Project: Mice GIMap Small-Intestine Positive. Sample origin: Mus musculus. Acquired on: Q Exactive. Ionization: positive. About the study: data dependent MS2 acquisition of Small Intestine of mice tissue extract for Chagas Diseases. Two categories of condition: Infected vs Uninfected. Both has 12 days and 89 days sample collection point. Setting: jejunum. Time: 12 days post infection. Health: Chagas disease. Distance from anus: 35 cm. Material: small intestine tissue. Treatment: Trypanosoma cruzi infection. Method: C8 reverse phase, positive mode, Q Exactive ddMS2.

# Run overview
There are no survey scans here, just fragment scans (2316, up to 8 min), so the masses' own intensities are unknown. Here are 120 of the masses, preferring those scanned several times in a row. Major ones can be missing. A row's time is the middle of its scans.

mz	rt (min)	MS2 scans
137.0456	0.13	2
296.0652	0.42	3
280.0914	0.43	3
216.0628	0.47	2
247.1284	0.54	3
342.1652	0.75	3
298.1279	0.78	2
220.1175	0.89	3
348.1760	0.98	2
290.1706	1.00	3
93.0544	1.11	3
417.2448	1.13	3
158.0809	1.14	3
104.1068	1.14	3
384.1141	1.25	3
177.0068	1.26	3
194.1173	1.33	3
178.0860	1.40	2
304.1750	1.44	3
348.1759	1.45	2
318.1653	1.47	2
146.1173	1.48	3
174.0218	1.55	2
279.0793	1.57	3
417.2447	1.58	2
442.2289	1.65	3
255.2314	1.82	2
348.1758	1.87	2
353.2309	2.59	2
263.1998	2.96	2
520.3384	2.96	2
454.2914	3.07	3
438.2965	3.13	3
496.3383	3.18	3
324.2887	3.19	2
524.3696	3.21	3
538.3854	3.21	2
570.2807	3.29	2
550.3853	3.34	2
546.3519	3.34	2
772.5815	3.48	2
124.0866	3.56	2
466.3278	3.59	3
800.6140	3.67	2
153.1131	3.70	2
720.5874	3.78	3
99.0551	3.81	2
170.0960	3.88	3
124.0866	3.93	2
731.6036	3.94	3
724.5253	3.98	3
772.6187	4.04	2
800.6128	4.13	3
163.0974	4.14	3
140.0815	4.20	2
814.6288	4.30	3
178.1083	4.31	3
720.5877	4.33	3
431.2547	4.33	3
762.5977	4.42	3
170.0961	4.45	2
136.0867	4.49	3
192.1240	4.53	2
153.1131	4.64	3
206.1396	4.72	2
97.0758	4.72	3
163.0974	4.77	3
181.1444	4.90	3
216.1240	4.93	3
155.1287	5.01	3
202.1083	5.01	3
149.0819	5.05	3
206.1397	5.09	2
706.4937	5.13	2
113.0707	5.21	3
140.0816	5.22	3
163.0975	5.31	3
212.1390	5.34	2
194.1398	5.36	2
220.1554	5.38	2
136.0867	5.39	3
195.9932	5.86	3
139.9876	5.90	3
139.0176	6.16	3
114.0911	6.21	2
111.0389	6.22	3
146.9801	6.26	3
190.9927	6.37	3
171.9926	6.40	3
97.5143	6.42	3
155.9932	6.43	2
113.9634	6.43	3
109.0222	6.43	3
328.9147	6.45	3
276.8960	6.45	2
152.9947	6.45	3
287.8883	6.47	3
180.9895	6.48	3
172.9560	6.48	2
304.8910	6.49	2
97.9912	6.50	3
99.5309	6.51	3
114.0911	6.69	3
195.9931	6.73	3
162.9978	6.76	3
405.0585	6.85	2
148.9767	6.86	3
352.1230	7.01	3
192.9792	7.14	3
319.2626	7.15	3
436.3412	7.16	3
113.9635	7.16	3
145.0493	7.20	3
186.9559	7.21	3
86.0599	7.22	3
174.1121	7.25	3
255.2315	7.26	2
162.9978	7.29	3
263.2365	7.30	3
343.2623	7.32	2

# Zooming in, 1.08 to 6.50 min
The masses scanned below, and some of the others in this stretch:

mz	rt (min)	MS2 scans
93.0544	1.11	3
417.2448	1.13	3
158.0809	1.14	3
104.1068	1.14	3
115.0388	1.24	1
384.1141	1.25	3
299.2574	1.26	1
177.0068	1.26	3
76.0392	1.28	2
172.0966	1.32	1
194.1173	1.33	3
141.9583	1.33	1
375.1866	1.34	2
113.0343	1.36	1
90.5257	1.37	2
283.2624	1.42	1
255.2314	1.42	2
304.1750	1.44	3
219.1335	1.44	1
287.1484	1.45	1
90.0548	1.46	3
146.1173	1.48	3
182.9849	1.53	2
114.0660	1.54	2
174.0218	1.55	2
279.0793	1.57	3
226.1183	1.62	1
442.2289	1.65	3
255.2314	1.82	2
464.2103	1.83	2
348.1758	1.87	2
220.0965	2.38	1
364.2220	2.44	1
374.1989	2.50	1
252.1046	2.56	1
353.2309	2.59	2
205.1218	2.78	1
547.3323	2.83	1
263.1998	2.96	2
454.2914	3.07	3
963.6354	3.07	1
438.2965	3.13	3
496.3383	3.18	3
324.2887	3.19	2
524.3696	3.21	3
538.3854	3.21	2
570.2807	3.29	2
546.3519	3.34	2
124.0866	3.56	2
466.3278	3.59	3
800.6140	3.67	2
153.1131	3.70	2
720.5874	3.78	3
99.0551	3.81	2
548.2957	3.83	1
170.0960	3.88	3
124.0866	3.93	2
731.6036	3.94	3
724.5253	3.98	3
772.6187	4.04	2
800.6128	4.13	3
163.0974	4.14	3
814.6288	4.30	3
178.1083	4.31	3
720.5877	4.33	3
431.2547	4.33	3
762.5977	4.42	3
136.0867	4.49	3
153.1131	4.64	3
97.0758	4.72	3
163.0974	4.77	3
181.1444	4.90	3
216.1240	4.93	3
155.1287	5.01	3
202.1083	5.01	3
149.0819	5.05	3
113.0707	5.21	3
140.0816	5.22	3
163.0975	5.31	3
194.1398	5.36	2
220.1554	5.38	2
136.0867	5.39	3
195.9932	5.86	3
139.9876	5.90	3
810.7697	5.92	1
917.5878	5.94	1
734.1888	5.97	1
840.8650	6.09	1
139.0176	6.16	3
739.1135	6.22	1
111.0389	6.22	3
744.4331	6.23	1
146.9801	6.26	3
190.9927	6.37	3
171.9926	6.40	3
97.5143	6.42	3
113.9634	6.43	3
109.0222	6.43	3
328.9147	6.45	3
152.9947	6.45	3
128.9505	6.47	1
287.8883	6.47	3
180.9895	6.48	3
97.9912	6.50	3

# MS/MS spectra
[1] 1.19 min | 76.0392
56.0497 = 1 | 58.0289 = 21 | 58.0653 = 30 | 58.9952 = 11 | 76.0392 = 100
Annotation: C2H6NO2+; most likely C2H5NO2 as [M+H]+. No structure assigned.

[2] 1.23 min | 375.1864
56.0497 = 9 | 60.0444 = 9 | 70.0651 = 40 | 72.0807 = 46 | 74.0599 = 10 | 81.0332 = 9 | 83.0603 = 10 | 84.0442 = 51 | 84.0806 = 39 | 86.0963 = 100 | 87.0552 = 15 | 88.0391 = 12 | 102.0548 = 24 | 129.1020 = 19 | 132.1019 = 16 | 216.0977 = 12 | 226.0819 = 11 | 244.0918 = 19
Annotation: C15H27N4O7+; most likely C15H26N4O7 as [M+H]+. No structure assigned.
Peaks: m/z 244.0918 C9H14N3O5+ loss of C6H13NO2 | m/z 226.0819 C9H12N3O4+ loss of C6H15NO3 | m/z 216.0977 C8H14N3O4+ loss of C7H13NO3 | m/z 132.1019 C6H14NO2+ | m/z 129.1020 C6H13N2O+ | m/z 102.0548 C4H8NO2+ | m/z 88.0391 C3H6NO2+ | m/z 87.0552 C3H7N2O+ | m/z 86.0963 C5H12N+ | m/z 84.0806 C5H10N+ | m/z 84.0442 C4H6NO+ | m/z 83.0603 C4H7N2+ | m/z 81.0332 C5H5O+ | m/z 74.0599 C3H8NO+ | m/z 72.0807 C4H10N+ | m/z 70.0651 C4H8N+ | m/z 60.0444 C2H6NO+ | m/z 56.0497 C3H6N+
Candidates for C15H26N4O7 [M+H]+, with the chance of each: Gln-Asp-Ile, CCC(C)C(NC(=O)C(CC(=O)O)NC(=O)C(N)CCC(N)=O)C(=O)O 0.07 | Asn-Glu-Ile, CCC(C)C(NC(=O)C(CCC(=O)O)NC(=O)C(N)CC(N)=O)C(=O)O 0.03 | not listed 0.90

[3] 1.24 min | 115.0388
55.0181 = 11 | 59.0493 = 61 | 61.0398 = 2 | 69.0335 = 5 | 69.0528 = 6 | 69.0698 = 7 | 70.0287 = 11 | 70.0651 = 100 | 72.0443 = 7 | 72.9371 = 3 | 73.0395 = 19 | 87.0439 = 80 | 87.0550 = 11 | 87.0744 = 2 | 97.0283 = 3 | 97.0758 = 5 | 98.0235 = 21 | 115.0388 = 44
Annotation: Losses from the precursor: CO to 87.0439, C2H4O2 to 55.0181. Low-mass fragments fit 87.0439 C4H7O2+, 73.0395 C2H5N2O+, 70.0287 C3H4NO+, 69.0335 C4H5O+, 59.0493 C3H7O+, 55.0181 C3H3O+. No formula scored well. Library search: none.

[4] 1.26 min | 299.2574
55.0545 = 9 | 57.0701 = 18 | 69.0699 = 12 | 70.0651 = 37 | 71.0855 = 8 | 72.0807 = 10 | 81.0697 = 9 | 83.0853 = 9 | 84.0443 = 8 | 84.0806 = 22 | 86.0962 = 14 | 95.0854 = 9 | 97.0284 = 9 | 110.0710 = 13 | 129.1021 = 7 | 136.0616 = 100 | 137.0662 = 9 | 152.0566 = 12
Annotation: Low-mass fragments fit 97.0284 C5H5O2+, 95.0854 C7H11+, 86.0962 C5H12N+, 84.0806 C5H10N+, 84.0443 C4H6NO+, 83.0853 C6H11+, 81.0697 C6H9+, 72.0807 C4H10N+, 71.0855 C5H11+, 70.0651 C4H8N+, 69.0699 C5H9+, 57.0701 C4H9+, 55.0545 C4H7+. Commonly read as 84.0806 (lysine or pipecolate immonium), 70.0651 (proline immonium), though other structures fit. No formula scored well. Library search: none.

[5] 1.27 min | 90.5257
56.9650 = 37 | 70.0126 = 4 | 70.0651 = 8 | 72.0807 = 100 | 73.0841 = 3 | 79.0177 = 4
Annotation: No formula scored well. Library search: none.

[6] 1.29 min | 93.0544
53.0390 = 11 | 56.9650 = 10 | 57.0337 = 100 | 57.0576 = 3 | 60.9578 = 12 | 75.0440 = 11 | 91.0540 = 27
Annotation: Likely Glycerol, OCC(O)CO (C3H8O3, [M+H]+). Class: Organooxygen compounds.
Peaks: m/z 75.0440 C3H7O2+ loss of H2O | m/z 57.0337 C3H5O+ loss of 2 H2O
Candidates for C3H8O3 [M+H]+, with the chance of each: Glycerol, OCC(O)CO 0.76 | not listed 0.24

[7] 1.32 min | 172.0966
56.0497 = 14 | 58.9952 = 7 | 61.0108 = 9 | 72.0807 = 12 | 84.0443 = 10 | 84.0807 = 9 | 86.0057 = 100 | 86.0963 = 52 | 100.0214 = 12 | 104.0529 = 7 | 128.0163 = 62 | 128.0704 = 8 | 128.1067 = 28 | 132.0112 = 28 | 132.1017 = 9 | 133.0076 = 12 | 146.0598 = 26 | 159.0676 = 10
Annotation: Ion formula probably C8H14NO3+. Some main peaks are unassigned, so the spectrum may be mixed.

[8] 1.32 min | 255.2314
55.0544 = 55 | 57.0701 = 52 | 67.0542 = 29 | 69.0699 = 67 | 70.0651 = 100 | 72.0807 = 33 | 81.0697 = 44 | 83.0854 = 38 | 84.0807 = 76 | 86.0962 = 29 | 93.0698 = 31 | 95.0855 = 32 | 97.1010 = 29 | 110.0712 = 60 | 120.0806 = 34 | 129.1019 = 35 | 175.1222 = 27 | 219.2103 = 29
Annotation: Losses from the precursor: 2 H2O to 219.2103. Low-mass fragments fit 97.1010 C7H13+, 95.0855 C7H11+, 83.0854 C6H11+, 81.0697 C6H9+, 69.0699 C5H9+, 67.0542 C5H7+, 57.0701 C4H9+, 55.0544 C4H7+. No formula scored well. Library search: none.

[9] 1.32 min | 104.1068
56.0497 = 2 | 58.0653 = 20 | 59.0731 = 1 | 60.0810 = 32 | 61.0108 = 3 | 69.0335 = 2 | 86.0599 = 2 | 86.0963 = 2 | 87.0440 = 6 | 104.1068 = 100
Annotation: Tentatively Choline, C[N+](C)(C)CCO or a related isomer (C5H14NO, [M]+). Class: Organonitrogen compounds.
Peaks: m/z 104.1068 C5H14NO+ (precursor) | m/z 86.0963 C5H12N+ loss of H2O | m/z 60.0810 C3H10N+ loss of C2H4O | m/z 58.0653 C3H8N+ loss of C2H6O | m/z 56.0497 C3H6N+
Candidates for C5H14NO [M]+, with the chance of each: Choline, C[N+](C)(C)CCO 0.47 | not listed 0.53

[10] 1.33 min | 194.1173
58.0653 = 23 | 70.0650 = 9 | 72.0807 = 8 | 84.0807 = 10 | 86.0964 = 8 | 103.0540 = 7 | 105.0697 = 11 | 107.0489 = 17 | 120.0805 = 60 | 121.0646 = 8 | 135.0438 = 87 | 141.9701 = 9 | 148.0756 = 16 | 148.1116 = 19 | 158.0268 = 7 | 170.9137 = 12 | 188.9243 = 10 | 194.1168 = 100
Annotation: C11H16NO2+; most likely C11H15NO2 as [M+H]+. No structure assigned.
Peaks: m/z 194.1168 C11H16NO2+ (precursor) | m/z 148.1116 C10H14N+ loss of CH2O2 | m/z 148.0756 C9H10NO+ loss of C2H6O | m/z 135.0438 C8H7O2+ loss of C3H9N | m/z 121.0646 C8H9O+ loss of C3H7NO | m/z 120.0805 C8H10N+ loss of C3H6O2 | m/z 107.0489 C7H7O+ loss of C4H9NO | m/z 105.0697 C8H9+ loss of C3H7NO2 | m/z 103.0540 C8H7+ loss of C3H9NO2 | m/z 86.0964 C5H12N+ loss of C6H4O2 | m/z 84.0807 C5H10N+ loss of C6H6O2 | m/z 72.0807 C4H10N+ loss of C7H6O2 | m/z 70.0650 C4H8N+ loss of C7H8O2 | m/z 58.0653 C3H8N+ loss of C8H8O2

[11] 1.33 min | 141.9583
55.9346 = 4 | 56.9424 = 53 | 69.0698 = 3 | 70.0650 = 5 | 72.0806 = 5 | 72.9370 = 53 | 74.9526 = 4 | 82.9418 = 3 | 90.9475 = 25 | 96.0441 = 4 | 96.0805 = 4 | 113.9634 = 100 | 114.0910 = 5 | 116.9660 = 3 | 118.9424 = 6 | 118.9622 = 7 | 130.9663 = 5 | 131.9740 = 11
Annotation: Likely inorganic or metal-containing ion.

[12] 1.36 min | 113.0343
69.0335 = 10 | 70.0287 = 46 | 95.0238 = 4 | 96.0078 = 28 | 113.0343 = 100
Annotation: Tentatively Uracil, O=c1cc[nH]c(=O)[nH]1 or a related isomer (C4H4N2O2, [M+H]+). Class: Diazines.
Peaks: m/z 113.0343 C4H5N2O2+ (precursor) | m/z 96.0078 C4H2NO2+ loss of NH3 | m/z 95.0238 C4H3N2O+ loss of H2O | m/z 70.0287 C3H4NO+ loss of HNCO
Candidates for C4H4N2O2 [M+H]+, with the chance of each: Uracil, O=c1cc[nH]c(=O)[nH]1 0.40 | not listed 0.60

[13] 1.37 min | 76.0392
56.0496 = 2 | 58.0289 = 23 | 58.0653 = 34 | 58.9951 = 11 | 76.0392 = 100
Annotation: C2H6NO2+; most likely C2H5NO2 as [M+H]+. No structure assigned.

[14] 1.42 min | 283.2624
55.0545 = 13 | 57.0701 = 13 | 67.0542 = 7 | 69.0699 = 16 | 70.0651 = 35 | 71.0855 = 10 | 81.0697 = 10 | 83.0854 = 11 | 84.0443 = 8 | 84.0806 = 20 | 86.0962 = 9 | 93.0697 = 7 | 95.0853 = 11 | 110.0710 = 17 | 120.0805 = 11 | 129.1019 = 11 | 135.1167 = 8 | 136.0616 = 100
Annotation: Low-mass fragments fit 95.0853 C7H11+, 83.0854 C6H11+, 81.0697 C6H9+, 71.0855 C5H11+, 70.0651 C4H8N+, 69.0699 C5H9+, 67.0542 C5H7+, 57.0701 C4H9+, 55.0545 C4H7+. Commonly read as 70.0651 (proline immonium), though other structures fit. No formula scored well. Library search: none.

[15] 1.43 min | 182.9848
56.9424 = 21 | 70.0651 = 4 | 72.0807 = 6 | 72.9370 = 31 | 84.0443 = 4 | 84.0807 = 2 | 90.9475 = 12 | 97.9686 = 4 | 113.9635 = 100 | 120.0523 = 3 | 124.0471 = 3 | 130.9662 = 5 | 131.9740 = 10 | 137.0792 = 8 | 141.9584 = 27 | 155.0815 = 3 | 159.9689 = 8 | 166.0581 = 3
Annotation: Likely inorganic or metal-containing ion.

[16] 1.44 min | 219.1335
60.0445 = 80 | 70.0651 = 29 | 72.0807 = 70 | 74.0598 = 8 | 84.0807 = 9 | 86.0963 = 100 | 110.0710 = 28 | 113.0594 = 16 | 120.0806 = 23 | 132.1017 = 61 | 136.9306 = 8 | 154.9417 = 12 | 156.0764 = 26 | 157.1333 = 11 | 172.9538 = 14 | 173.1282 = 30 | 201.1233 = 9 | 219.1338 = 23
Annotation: C9H19N2O4+; most likely C9H18N2O4 as [M+H]+. No structure assigned. Class: Carboxylic acids and derivatives.
Peaks: m/z 219.1338 C9H19N2O4+ (precursor) | m/z 201.1233 C9H17N2O3+ loss of H2O | m/z 173.1282 C8H17N2O2+ loss of CH2O2 | m/z 157.1333 C8H17N2O+ loss of CH2O3 | m/z 132.1017 C6H14NO2+ loss of C3H5NO2 | m/z 120.0806 C8H10N+ | m/z 113.0594 C6H9O2+ loss of C3H10N2O2 | m/z 86.0963 C5H12N+ loss of C4H7NO4 | m/z 84.0807 C5H10N+ loss of C4H9NO4 | m/z 74.0598 C3H8NO+ loss of C6H11NO3 | m/z 72.0807 C4H10N+ loss of C5H9NO4 | m/z 70.0651 C4H8N+ loss of C5H11NO4 | m/z 60.0445 C2H6NO+ loss of C7H13NO3

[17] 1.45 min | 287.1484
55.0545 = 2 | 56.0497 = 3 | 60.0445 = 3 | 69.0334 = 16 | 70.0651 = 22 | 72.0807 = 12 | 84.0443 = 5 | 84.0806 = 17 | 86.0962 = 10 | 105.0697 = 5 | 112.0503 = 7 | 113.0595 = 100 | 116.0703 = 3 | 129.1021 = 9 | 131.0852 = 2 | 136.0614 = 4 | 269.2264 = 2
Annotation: Low-mass fragments fit 129.1021 C6H13N2O+, 113.0595 C6H9O2+, 112.0503 C4H6N3O+, 86.0962 C5H12N+, 84.0806 C5H10N+, 84.0443 C4H6NO+, 72.0807 C4H10N+, 70.0651 C4H8N+, 69.0334 C4H5O+. Commonly read as 84.0806 (lysine or pipecolate immonium), 70.0651 (proline immonium), though other structures fit. No formula scored well. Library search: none.

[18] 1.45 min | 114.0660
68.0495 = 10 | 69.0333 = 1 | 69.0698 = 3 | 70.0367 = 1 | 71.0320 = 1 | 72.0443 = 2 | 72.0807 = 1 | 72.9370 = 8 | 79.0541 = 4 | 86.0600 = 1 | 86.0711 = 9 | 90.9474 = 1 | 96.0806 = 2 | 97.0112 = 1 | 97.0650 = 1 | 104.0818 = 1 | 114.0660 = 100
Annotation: Ion formula C4H8N3O+; adduct and structure open.

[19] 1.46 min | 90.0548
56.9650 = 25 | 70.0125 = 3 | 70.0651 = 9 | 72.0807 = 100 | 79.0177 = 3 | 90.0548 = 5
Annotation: Ion formula C3H8NO2+; adduct and structure open. May be an in-source fragment. Some main peaks are unassigned, so the spectrum may be mixed.

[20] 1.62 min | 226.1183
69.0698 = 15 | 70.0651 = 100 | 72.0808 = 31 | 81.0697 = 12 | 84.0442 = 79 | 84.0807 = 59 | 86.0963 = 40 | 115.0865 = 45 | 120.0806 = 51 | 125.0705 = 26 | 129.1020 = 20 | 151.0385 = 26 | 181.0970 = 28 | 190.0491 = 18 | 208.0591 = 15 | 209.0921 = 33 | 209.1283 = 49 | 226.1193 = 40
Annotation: Ion formula C10H16N3O3+; adduct and structure open.
Peaks: m/z 226.1193 C10H16N3O3+ (precursor) | m/z 209.0921 C10H13N2O3+ loss of NH3 | m/z 181.0970 C9H13N2O2+ loss of CH3NO | m/z 151.0385 C8H7O3+ loss of C2H9N3 | m/z 129.1020 C6H13N2O+ loss of C4H3NO2 | m/z 125.0705 C6H9N2O+ loss of C4H7NO2 | m/z 120.0806 C8H10N+ loss of C2H6N2O3 | m/z 115.0865 C5H11N2O+ loss of C5H5NO2 | m/z 86.0963 C5H12N+ loss of C5H4N2O3 | m/z 84.0807 C5H10N+ loss of C5H6N2O3 | m/z 84.0442 C4H6NO+ loss of C6H10N2O2 | m/z 81.0697 C6H9+ loss of C4H7N3O3 | m/z 72.0808 C4H10N+ loss of C6H6N2O3 | m/z 70.0651 C4H8N+ loss of C6H8N2O3 | m/z 69.0698 C5H9+ loss of C5H7N3O3
Candidates for C10H15N3O3 [M+H]+, with the chance of each: 5-oxo-N-(pyrrolidine-2-carbonyl)pyrrolidine-2-carboxamide, O=C1CCC(C(=O)NC(=O)C2CCCN2)N1 0.18 | not listed 0.82

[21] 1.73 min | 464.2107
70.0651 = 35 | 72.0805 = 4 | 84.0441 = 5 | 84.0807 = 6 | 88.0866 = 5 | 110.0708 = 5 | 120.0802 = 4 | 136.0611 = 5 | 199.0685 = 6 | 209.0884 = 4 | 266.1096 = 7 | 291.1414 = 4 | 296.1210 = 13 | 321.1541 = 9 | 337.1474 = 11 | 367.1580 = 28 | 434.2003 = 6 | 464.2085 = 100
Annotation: C19H31N5NaO7+; most likely C19H31N5O7 as [M+Na]+. No structure assigned. Class: Polypeptides.
Peaks: m/z 464.2085 C19H31N5NaO7+ (precursor) | m/z 434.2003 C18H29N5NaO6+ loss of CH2O | m/z 367.1580 C14H24N4NaO6+ loss of C5H7NO | m/z 337.1474 C13H22N4NaO5+ loss of C6H9NO2 | m/z 296.1210 C11H19N3NaO5+ loss of C8H12N2O2 | m/z 199.0685 C6H12N2NaO4+ | m/z 120.0802 C8H10N+ | m/z 110.0708 C5H8N3+ | m/z 88.0866 C3H10N3+ | m/z 84.0807 C5H10N+ | m/z 84.0441 C4H6NO+ | m/z 72.0805 C4H10N+ | m/z 70.0651 C4H8N+
Candidates for C19H31N5O7 [M+Na]+, with the chance of each: CC(NC(=O)C1CCCN1C(=O)C(C)NC(=O)C(N)CO)C(=O)N1CCCC1C(=O)O (in silico) 0.21 | not listed 0.79

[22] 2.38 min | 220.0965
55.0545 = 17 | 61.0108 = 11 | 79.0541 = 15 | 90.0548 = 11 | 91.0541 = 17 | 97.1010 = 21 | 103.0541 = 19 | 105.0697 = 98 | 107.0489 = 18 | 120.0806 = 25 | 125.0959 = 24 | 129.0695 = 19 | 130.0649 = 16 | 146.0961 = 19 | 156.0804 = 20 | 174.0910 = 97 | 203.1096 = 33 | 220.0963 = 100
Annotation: Ion formula C12H14NO3+; adduct and structure open. Class: Carboxylic acids and derivatives.
Peaks: m/z 220.0963 C12H14NO3+ (precursor) | m/z 174.0910 C11H12NO+ loss of CH2O2 | m/z 156.0804 C11H10N+ loss of CH2O2 + H2O | m/z 146.0961 C10H12N+ loss of C2H2O3 | m/z 130.0649 C9H8N+ loss of C3H6O3 | m/z 129.0695 C10H9+ loss of C2H5NO3 | m/z 120.0806 C8H10N+ loss of C4H4O3 | m/z 107.0489 C7H7O+ loss of C5H7NO2 | m/z 105.0697 C8H9+ loss of C4H5NO3 | m/z 103.0541 C8H7+ loss of C4H7NO3 | m/z 91.0541 C7H7+ loss of C5H7NO3 | m/z 90.0548 C3H8NO2+ loss of C9H6O | m/z 79.0541 C6H7+ loss of C6H7NO3 | m/z 55.0545 C4H7+ loss of C8H7NO3

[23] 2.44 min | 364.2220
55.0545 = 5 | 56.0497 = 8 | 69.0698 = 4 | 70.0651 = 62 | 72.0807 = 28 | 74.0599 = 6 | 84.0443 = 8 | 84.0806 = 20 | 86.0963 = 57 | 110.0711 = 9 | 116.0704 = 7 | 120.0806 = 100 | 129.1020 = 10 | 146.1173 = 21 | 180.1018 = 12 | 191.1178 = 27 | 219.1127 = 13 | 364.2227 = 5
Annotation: C19H30N3O4+; most likely C19H29N3O4 as [M+H]+. No structure assigned.
Peaks: m/z 364.2227 C19H30N3O4+ (precursor) | m/z 219.1127 C12H15N2O2+ loss of C7H15NO2 | m/z 191.1178 C11H15N2O+ loss of C8H15NO3 | m/z 180.1018 C10H14NO2+ loss of C9H16N2O2 | m/z 146.1173 C7H16NO2+ | m/z 129.1020 C6H13N2O+ | m/z 120.0806 C8H10N+ | m/z 116.0704 C5H10NO2+ | m/z 110.0711 C5H8N3+ | m/z 86.0963 C5H12N+ | m/z 84.0806 C5H10N+ | m/z 84.0443 C4H6NO+ | m/z 74.0599 C3H8NO+ | m/z 72.0807 C4H10N+ | m/z 70.0651 C4H8N+ | m/z 56.0497 C3H6N+ | m/z 55.0545 C4H7+

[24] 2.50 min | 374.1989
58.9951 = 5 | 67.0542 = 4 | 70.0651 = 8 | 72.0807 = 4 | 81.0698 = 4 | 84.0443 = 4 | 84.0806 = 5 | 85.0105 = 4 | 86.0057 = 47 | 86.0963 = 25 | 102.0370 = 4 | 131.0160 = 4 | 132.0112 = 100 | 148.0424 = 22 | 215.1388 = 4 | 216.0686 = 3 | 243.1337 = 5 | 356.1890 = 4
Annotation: Ion formula probably C18H32NO5S+.
Peaks: m/z 356.1890 C18H30NO4S+ loss of H2O | m/z 148.0424 C5H10NO2S+ | m/z 132.0112 C4H6NO2S+ | m/z 102.0370 C4H8NS+ | m/z 86.0963 C5H12N+ | m/z 86.0057 C3H4NS+ | m/z 84.0806 C5H10N+ | m/z 84.0443 C4H6NO+ | m/z 72.0807 C4H10N+ | m/z 70.0651 C4H8N+ | m/z 67.0542 C5H7+ | m/z 58.9951 C2H3S+

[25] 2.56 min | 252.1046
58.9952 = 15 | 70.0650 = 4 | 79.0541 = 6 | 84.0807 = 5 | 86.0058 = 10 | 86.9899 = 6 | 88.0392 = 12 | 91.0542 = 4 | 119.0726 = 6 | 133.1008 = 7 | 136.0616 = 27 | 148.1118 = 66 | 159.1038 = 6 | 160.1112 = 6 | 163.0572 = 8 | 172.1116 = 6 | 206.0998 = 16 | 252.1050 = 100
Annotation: C13H18NO2S+; most likely C13H17NO2S as [M+H]+. No structure assigned. Class: Carboxylic acids and derivatives.
Peaks: m/z 252.1050 C13H18NO2S+ (precursor) | m/z 206.0998 C12H16NS+ loss of CH2O2 | m/z 172.1116 C12H14N+ loss of CH4O2S | m/z 163.0572 C10H11S+ loss of C3H7NO2 | m/z 160.1112 C11H14N+ loss of C2H4O2S | m/z 148.1118 C10H14N+ loss of C3H4O2S | m/z 133.1008 C10H13+ loss of C3H5NO2S | m/z 91.0542 C7H7+ loss of C6H11NO2S | m/z 88.0392 C3H6NO2+ loss of C10H12S | m/z 86.9899 C3H3OS+ loss of C10H15NO | m/z 86.0058 C3H4NS+ loss of C10H14O2 | m/z 84.0807 C5H10N+ loss of C8H8O2S | m/z 79.0541 C6H7+ loss of C7H11NO2S | m/z 70.0650 C4H8N+ loss of C9H10O2S | m/z 58.9952 C2H3S+ loss of C11H15NO2
Candidates for C13H17NO2S [M+H]+, with the chance of each: CCCc1ccc(C2NC(C(=O)O)CS2)cc1 (in silico) 0.21 | not listed 0.79

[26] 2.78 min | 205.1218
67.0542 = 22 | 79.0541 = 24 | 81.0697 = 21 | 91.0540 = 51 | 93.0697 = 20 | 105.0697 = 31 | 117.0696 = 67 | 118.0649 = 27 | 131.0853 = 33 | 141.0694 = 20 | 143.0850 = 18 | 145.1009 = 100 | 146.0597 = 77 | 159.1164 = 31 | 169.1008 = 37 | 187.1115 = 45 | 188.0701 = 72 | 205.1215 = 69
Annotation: Ion formula C13H17O2+; adduct and structure open.
Peaks: m/z 205.1215 C13H17O2+ (precursor) | m/z 187.1115 C13H15O+ loss of H2O | m/z 169.1008 C13H13+ loss of 2 H2O | m/z 159.1164 C12H15+ loss of CH2O2 | m/z 145.1009 C11H13+ loss of C2H4O2 | m/z 143.0850 C11H11+ loss of C2H6O2 | m/z 141.0694 C11H9+ | m/z 131.0853 C10H11+ loss of C3H6O2 | m/z 117.0696 C9H9+ loss of C4H8O2 | m/z 105.0697 C8H9+ loss of C5H8O2 | m/z 93.0697 C7H9+ loss of C6H8O2 | m/z 91.0540 C7H7+ loss of C6H10O2 | m/z 81.0697 C6H9+ loss of C7H8O2 | m/z 79.0541 C6H7+ loss of C7H10O2 | m/z 67.0542 C5H7+ loss of C8H10O2

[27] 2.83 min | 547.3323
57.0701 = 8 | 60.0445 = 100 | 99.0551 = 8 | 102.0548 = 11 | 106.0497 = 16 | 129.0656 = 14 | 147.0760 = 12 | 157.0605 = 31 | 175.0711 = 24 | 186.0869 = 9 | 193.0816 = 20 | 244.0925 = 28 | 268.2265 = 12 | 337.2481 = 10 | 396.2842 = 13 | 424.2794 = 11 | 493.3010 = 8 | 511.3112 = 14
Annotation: C25H47N4O9+; most likely C25H46N4O9 as [M+H]+. No structure assigned. Class: Polypeptides.
Peaks: m/z 511.3112 C25H43N4O7+ loss of 2 H2O | m/z 493.3010 C25H41N4O6+ loss of 3 H2O | m/z 424.2794 C22H38N3O5+ loss of C3H9NO4 | m/z 396.2842 C21H38N3O4+ loss of C4H9NO5 | m/z 337.2481 C19H33N2O3+ | m/z 268.2265 C16H30NO2+ | m/z 244.0925 C9H14N3O5+ | m/z 193.0816 C6H13N2O5+ | m/z 186.0869 C7H12N3O3+ | m/z 175.0711 C6H11N2O4+ | m/z 157.0605 C6H9N2O3+ | m/z 147.0760 C5H11N2O3+ | m/z 129.0656 C5H9N2O2+ | m/z 106.0497 C3H8NO3+ | m/z 102.0548 C4H8NO2+ | m/z 99.0551 C4H7N2O+ | m/z 60.0445 C2H6NO+ | m/z 57.0701 C4H9+
Candidates for C25H46N4O9 [M+H]+, with the chance of each: CCCCCCCCCCCCCC(=O)NCC(=O)NC(CO)C(=O)NC(CO)C(=O)NC(CO)C(=O)O (in silico) 0.15 | not listed 0.85

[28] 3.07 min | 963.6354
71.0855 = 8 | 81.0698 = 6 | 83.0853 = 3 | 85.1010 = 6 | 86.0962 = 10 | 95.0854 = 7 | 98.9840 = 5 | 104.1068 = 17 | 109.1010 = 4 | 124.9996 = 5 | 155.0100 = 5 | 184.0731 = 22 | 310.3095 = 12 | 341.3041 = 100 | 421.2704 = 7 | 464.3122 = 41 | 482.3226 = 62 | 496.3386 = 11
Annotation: Ion formula probably C46H97N2O14P2+. Class: Glycerophospholipids.
Peaks: m/z 496.3386 C24H51NO7P+ | m/z 482.3226 C23H49NO7P+ | m/z 464.3122 C23H47NO6P+ | m/z 341.3041 C21H41O3+ | m/z 310.3095 C20H40NO+ | m/z 184.0731 C5H15NO4P+ | m/z 155.0100 C3H8O5P+ | m/z 124.9996 C2H6O4P+ | m/z 104.1068 C5H14NO+ | m/z 98.9840 H4O4P+ | m/z 95.0854 C7H11+ | m/z 86.0962 C5H12N+ | m/z 85.1010 C6H13+ | m/z 81.0698 C6H9+ | m/z 71.0855 C5H11+

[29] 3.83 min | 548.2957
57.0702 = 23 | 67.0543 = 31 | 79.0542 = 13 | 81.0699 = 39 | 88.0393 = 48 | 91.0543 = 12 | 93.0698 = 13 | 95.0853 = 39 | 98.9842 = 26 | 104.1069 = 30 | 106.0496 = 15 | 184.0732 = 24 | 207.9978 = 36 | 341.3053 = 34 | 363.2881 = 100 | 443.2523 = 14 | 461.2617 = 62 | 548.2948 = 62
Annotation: Likely the lipid LPS 18:0 (C24H48NO9P, [M+Na]+).
Peaks: m/z 548.2948 C24H48NNaO9P+ (precursor) | m/z 461.2617 C21H43NaO7P+ loss of C3H5NO2 | m/z 443.2523 C21H41NaO6P+ loss of C3H7NO3 | m/z 363.2881 C23H39O3+ | m/z 341.3053 C21H41O3+ | m/z 207.9978 C3H8NNaO6P+ | m/z 106.0496 C3H8NO3+ | m/z 104.1069 C5H14NO+ | m/z 95.0853 C7H11+ | m/z 93.0698 C7H9+ | m/z 91.0543 C7H7+ | m/z 88.0393 C3H6NO2+ | m/z 81.0699 C6H9+ | m/z 79.0542 C6H7+ | m/z 67.0543 C5H7+ | m/z 57.0702 C4H9+

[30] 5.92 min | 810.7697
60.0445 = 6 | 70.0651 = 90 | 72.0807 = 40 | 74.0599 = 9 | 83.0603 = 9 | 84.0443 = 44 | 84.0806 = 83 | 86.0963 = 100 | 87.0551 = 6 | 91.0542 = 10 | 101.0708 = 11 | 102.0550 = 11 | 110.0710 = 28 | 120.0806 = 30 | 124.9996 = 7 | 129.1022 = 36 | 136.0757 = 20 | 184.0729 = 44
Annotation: Low-mass fragments fit 136.0757 C8H10NO+, 129.1022 C6H13N2O+, 120.0806 C8H10N+, 110.0710 C5H8N3+, 102.0550 C4H8NO2+, 101.0708 C4H9N2O+, 91.0542 C7H7+, 87.0551 C3H7N2O+, 86.0963 C5H12N+, 84.0806 C5H10N+, 84.0443 C4H6NO+, 83.0603 C4H7N2+, 74.0599 C3H8NO+, 72.0807 C4H10N+, 70.0651 C4H8N+, 60.0445 C2H6NO+. Commonly read as 136.0757 (tyrosine immonium), 120.0806 (phenylalanine immonium), 110.0710 (histidine immonium), though other structures fit. No formula scored well. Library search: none.

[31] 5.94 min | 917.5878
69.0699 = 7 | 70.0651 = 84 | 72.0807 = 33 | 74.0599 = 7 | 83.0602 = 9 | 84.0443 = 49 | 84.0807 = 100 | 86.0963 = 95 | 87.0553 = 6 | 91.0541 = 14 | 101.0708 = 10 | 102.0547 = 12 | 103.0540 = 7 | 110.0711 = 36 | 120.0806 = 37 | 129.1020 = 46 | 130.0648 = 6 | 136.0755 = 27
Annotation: Low-mass fragments fit 136.0755 C8H10NO+, 130.0648 C9H8N+, 129.1020 C6H13N2O+, 120.0806 C8H10N+, 110.0711 C5H8N3+, 103.0540 C8H7+, 102.0547 C4H8NO2+, 101.0708 C4H9N2O+, 91.0541 C7H7+, 87.0553 C3H7N2O+, 86.0963 C5H12N+, 84.0807 C5H10N+, 84.0443 C4H6NO+, 83.0602 C4H7N2+, 74.0599 C3H8NO+, 72.0807 C4H10N+, 70.0651 C4H8N+, 69.0699 C5H9+. Commonly read as 136.0755 (tyrosine immonium), 120.0806 (phenylalanine immonium), 110.0711 (histidine immonium), though other structures fit. No formula scored well. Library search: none.

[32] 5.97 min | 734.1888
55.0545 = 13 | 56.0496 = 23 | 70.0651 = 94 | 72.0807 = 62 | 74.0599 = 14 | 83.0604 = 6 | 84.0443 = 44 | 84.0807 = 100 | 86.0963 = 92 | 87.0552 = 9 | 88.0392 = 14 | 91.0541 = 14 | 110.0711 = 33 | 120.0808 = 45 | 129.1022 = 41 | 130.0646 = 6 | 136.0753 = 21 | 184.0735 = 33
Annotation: Low-mass fragments fit 136.0753 C8H10NO+, 130.0646 C9H8N+, 129.1022 C6H13N2O+, 120.0808 C8H10N+, 110.0711 C5H8N3+, 91.0541 C7H7+, 88.0392 C3H6NO2+, 87.0552 C3H7N2O+, 86.0963 C5H12N+, 84.0807 C5H10N+, 84.0443 C4H6NO+, 83.0604 C4H7N2+, 74.0599 C3H8NO+, 72.0807 C4H10N+, 70.0651 C4H8N+, 56.0496 C3H6N+, 55.0545 C4H7+. Commonly read as 136.0753 (tyrosine immonium), 120.0808 (phenylalanine immonium), 110.0711 (histidine immonium), though other structures fit. No formula scored well. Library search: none.

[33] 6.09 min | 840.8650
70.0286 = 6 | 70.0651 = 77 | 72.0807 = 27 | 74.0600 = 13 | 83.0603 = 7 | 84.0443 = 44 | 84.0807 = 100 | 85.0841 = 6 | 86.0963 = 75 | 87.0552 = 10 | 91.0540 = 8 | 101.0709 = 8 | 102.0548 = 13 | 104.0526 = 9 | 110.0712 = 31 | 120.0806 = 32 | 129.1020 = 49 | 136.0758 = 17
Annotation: Low-mass fragments fit 136.0758 C8H10NO+, 129.1020 C6H13N2O+, 120.0806 C8H10N+, 110.0712 C5H8N3+, 102.0548 C4H8NO2+, 101.0709 C4H9N2O+, 91.0540 C7H7+, 87.0552 C3H7N2O+, 86.0963 C5H12N+, 84.0807 C5H10N+, 84.0443 C4H6NO+, 83.0603 C4H7N2+, 74.0600 C3H8NO+, 72.0807 C4H10N+, 70.0651 C4H8N+, 70.0286 C3H4NO+. Commonly read as 136.0758 (tyrosine immonium), 120.0806 (phenylalanine immonium), 110.0712 (histidine immonium), though other structures fit. No formula scored well. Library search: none.

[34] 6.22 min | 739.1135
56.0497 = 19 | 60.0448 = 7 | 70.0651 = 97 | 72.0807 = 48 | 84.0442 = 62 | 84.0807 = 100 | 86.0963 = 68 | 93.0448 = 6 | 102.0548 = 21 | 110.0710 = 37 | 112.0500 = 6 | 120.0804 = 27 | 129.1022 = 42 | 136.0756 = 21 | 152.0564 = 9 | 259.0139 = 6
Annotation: Low-mass fragments fit 136.0756 C8H10NO+, 129.1022 C6H13N2O+, 120.0804 C8H10N+, 112.0500 C4H6N3O+, 110.0710 C5H8N3+, 102.0548 C4H8NO2+, 93.0448 C5H5N2+, 86.0963 C5H12N+, 84.0807 C5H10N+, 84.0442 C4H6NO+, 72.0807 C4H10N+, 70.0651 C4H8N+, 60.0448 C2H6NO+, 56.0497 C3H6N+. Commonly read as 136.0756 (tyrosine immonium), 120.0804 (phenylalanine immonium), 110.0710 (histidine immonium), though other structures fit. No formula scored well. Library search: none.

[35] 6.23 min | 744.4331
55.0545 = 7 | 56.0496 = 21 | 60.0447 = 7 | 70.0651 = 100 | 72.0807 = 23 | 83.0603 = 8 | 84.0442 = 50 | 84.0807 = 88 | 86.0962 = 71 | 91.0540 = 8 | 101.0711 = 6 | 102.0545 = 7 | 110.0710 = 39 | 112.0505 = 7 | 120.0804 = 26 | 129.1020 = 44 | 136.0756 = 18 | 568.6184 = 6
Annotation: Low-mass fragments fit 136.0756 C8H10NO+, 129.1020 C6H13N2O+, 120.0804 C8H10N+, 112.0505 C4H6N3O+, 110.0710 C5H8N3+, 102.0545 C4H8NO2+, 101.0711 C4H9N2O+, 91.0540 C7H7+, 86.0962 C5H12N+, 84.0807 C5H10N+, 84.0442 C4H6NO+, 83.0603 C4H7N2+, 72.0807 C4H10N+, 70.0651 C4H8N+, 60.0447 C2H6NO+, 56.0496 C3H6N+, 55.0545 C4H7+. Commonly read as 136.0756 (tyrosine immonium), 120.0804 (phenylalanine immonium), 110.0710 (histidine immonium), though other structures fit. No formula scored well. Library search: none.

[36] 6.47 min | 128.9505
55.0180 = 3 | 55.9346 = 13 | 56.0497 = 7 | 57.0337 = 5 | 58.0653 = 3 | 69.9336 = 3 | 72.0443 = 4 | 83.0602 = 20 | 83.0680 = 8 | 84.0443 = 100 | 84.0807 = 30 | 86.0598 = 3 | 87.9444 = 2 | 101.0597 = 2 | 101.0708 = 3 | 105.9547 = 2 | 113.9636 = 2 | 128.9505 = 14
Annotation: No formula scored well. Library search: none.

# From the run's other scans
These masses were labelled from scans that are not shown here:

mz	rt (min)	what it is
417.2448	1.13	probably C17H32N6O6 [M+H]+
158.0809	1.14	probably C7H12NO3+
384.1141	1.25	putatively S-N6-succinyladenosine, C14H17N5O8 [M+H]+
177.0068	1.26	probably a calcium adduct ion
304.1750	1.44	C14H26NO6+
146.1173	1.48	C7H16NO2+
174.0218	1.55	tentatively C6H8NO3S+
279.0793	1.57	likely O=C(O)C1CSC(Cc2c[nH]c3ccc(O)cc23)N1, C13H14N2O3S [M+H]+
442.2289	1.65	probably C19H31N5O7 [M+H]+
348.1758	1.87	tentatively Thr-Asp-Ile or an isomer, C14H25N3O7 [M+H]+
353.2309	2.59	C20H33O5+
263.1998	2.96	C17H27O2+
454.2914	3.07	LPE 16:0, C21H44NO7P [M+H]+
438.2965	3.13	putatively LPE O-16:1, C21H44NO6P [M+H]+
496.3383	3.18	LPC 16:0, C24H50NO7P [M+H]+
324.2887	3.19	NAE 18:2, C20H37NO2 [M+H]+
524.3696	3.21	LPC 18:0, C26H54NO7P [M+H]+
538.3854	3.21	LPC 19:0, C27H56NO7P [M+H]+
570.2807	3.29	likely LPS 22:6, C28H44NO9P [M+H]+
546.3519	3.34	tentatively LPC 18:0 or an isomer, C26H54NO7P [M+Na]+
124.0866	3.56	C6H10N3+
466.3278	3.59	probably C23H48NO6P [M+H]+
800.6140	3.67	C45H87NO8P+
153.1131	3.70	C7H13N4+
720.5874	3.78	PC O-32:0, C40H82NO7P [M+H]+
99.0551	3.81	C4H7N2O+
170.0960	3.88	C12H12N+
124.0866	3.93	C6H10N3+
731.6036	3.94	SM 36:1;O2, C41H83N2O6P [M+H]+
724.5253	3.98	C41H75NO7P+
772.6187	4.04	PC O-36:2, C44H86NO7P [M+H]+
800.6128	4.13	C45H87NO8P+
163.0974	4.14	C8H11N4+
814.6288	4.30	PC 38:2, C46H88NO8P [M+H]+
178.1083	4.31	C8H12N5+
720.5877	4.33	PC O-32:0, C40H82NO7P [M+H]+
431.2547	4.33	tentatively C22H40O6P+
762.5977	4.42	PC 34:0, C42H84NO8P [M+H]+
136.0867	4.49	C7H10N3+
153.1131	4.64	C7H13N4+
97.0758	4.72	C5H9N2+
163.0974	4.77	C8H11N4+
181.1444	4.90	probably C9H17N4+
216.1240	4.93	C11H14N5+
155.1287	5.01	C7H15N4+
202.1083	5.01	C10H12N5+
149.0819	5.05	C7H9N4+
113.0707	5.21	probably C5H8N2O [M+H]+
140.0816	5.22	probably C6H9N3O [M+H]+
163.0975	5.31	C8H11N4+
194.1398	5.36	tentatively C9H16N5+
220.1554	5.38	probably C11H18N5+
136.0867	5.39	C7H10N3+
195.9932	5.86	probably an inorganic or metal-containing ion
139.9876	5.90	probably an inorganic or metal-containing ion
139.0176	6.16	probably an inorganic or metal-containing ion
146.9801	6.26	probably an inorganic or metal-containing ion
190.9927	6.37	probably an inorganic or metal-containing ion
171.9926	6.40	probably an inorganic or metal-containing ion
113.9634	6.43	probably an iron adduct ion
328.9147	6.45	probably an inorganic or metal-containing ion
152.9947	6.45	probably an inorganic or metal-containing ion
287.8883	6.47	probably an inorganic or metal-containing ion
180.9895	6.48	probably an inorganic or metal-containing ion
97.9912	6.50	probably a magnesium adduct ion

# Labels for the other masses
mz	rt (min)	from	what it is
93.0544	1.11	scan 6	likely Glycerol, C3H8O3 [M+H]+
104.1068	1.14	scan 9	tentatively Choline or an isomer, C5H14NO [M]+
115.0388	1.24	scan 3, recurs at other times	not assigned (perhaps background, or a peak's tail)
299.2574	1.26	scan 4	not assigned
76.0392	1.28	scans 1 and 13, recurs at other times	probably C2H5NO2 [M+H]+ (perhaps background, or a peak's tail)
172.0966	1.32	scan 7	tentatively C8H14NO3+ (the spectrum may be mixed)
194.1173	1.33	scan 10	probably C11H15NO2 [M+H]+
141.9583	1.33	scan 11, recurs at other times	probably an inorganic or metal-containing ion (perhaps background, or a peak's tail)
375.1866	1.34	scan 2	probably C15H26N4O7 [M+H]+
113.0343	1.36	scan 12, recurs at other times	tentatively Uracil or an isomer, C4H4N2O2 [M+H]+ (perhaps background, or a peak's tail)
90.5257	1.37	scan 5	not assigned
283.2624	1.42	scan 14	not assigned
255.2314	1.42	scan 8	not assigned
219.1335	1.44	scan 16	probably C9H18N2O4 [M+H]+
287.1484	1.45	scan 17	not assigned
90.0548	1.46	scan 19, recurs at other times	probably C3H8NO2+ (the spectrum may be mixed) (perhaps background, or a peak's tail)
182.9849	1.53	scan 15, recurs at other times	probably an inorganic or metal-containing ion (perhaps background, or a peak's tail)
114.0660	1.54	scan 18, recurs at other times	probably C4H8N3O+ (perhaps background, or a peak's tail)
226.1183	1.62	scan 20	C10H16N3O3+
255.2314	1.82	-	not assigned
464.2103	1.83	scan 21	probably C19H31N5O7 [M+Na]+
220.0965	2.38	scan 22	C12H14NO3+
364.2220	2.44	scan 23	probably C19H29N3O4 [M+H]+
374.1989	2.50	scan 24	tentatively C18H32NO5S+
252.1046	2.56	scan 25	probably C13H17NO2S [M+H]+
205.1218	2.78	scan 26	C13H17O2+
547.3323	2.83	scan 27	probably C25H46N4O9 [M+H]+
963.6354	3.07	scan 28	tentatively C46H97N2O14P2+
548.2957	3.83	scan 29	likely LPS 18:0, C24H48NO9P [M+Na]+
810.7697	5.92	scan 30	not assigned
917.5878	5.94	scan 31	not assigned
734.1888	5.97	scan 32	not assigned
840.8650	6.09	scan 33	not assigned
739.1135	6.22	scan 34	not assigned
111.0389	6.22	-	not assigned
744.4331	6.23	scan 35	not assigned
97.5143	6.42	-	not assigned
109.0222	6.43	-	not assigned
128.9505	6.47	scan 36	not assigned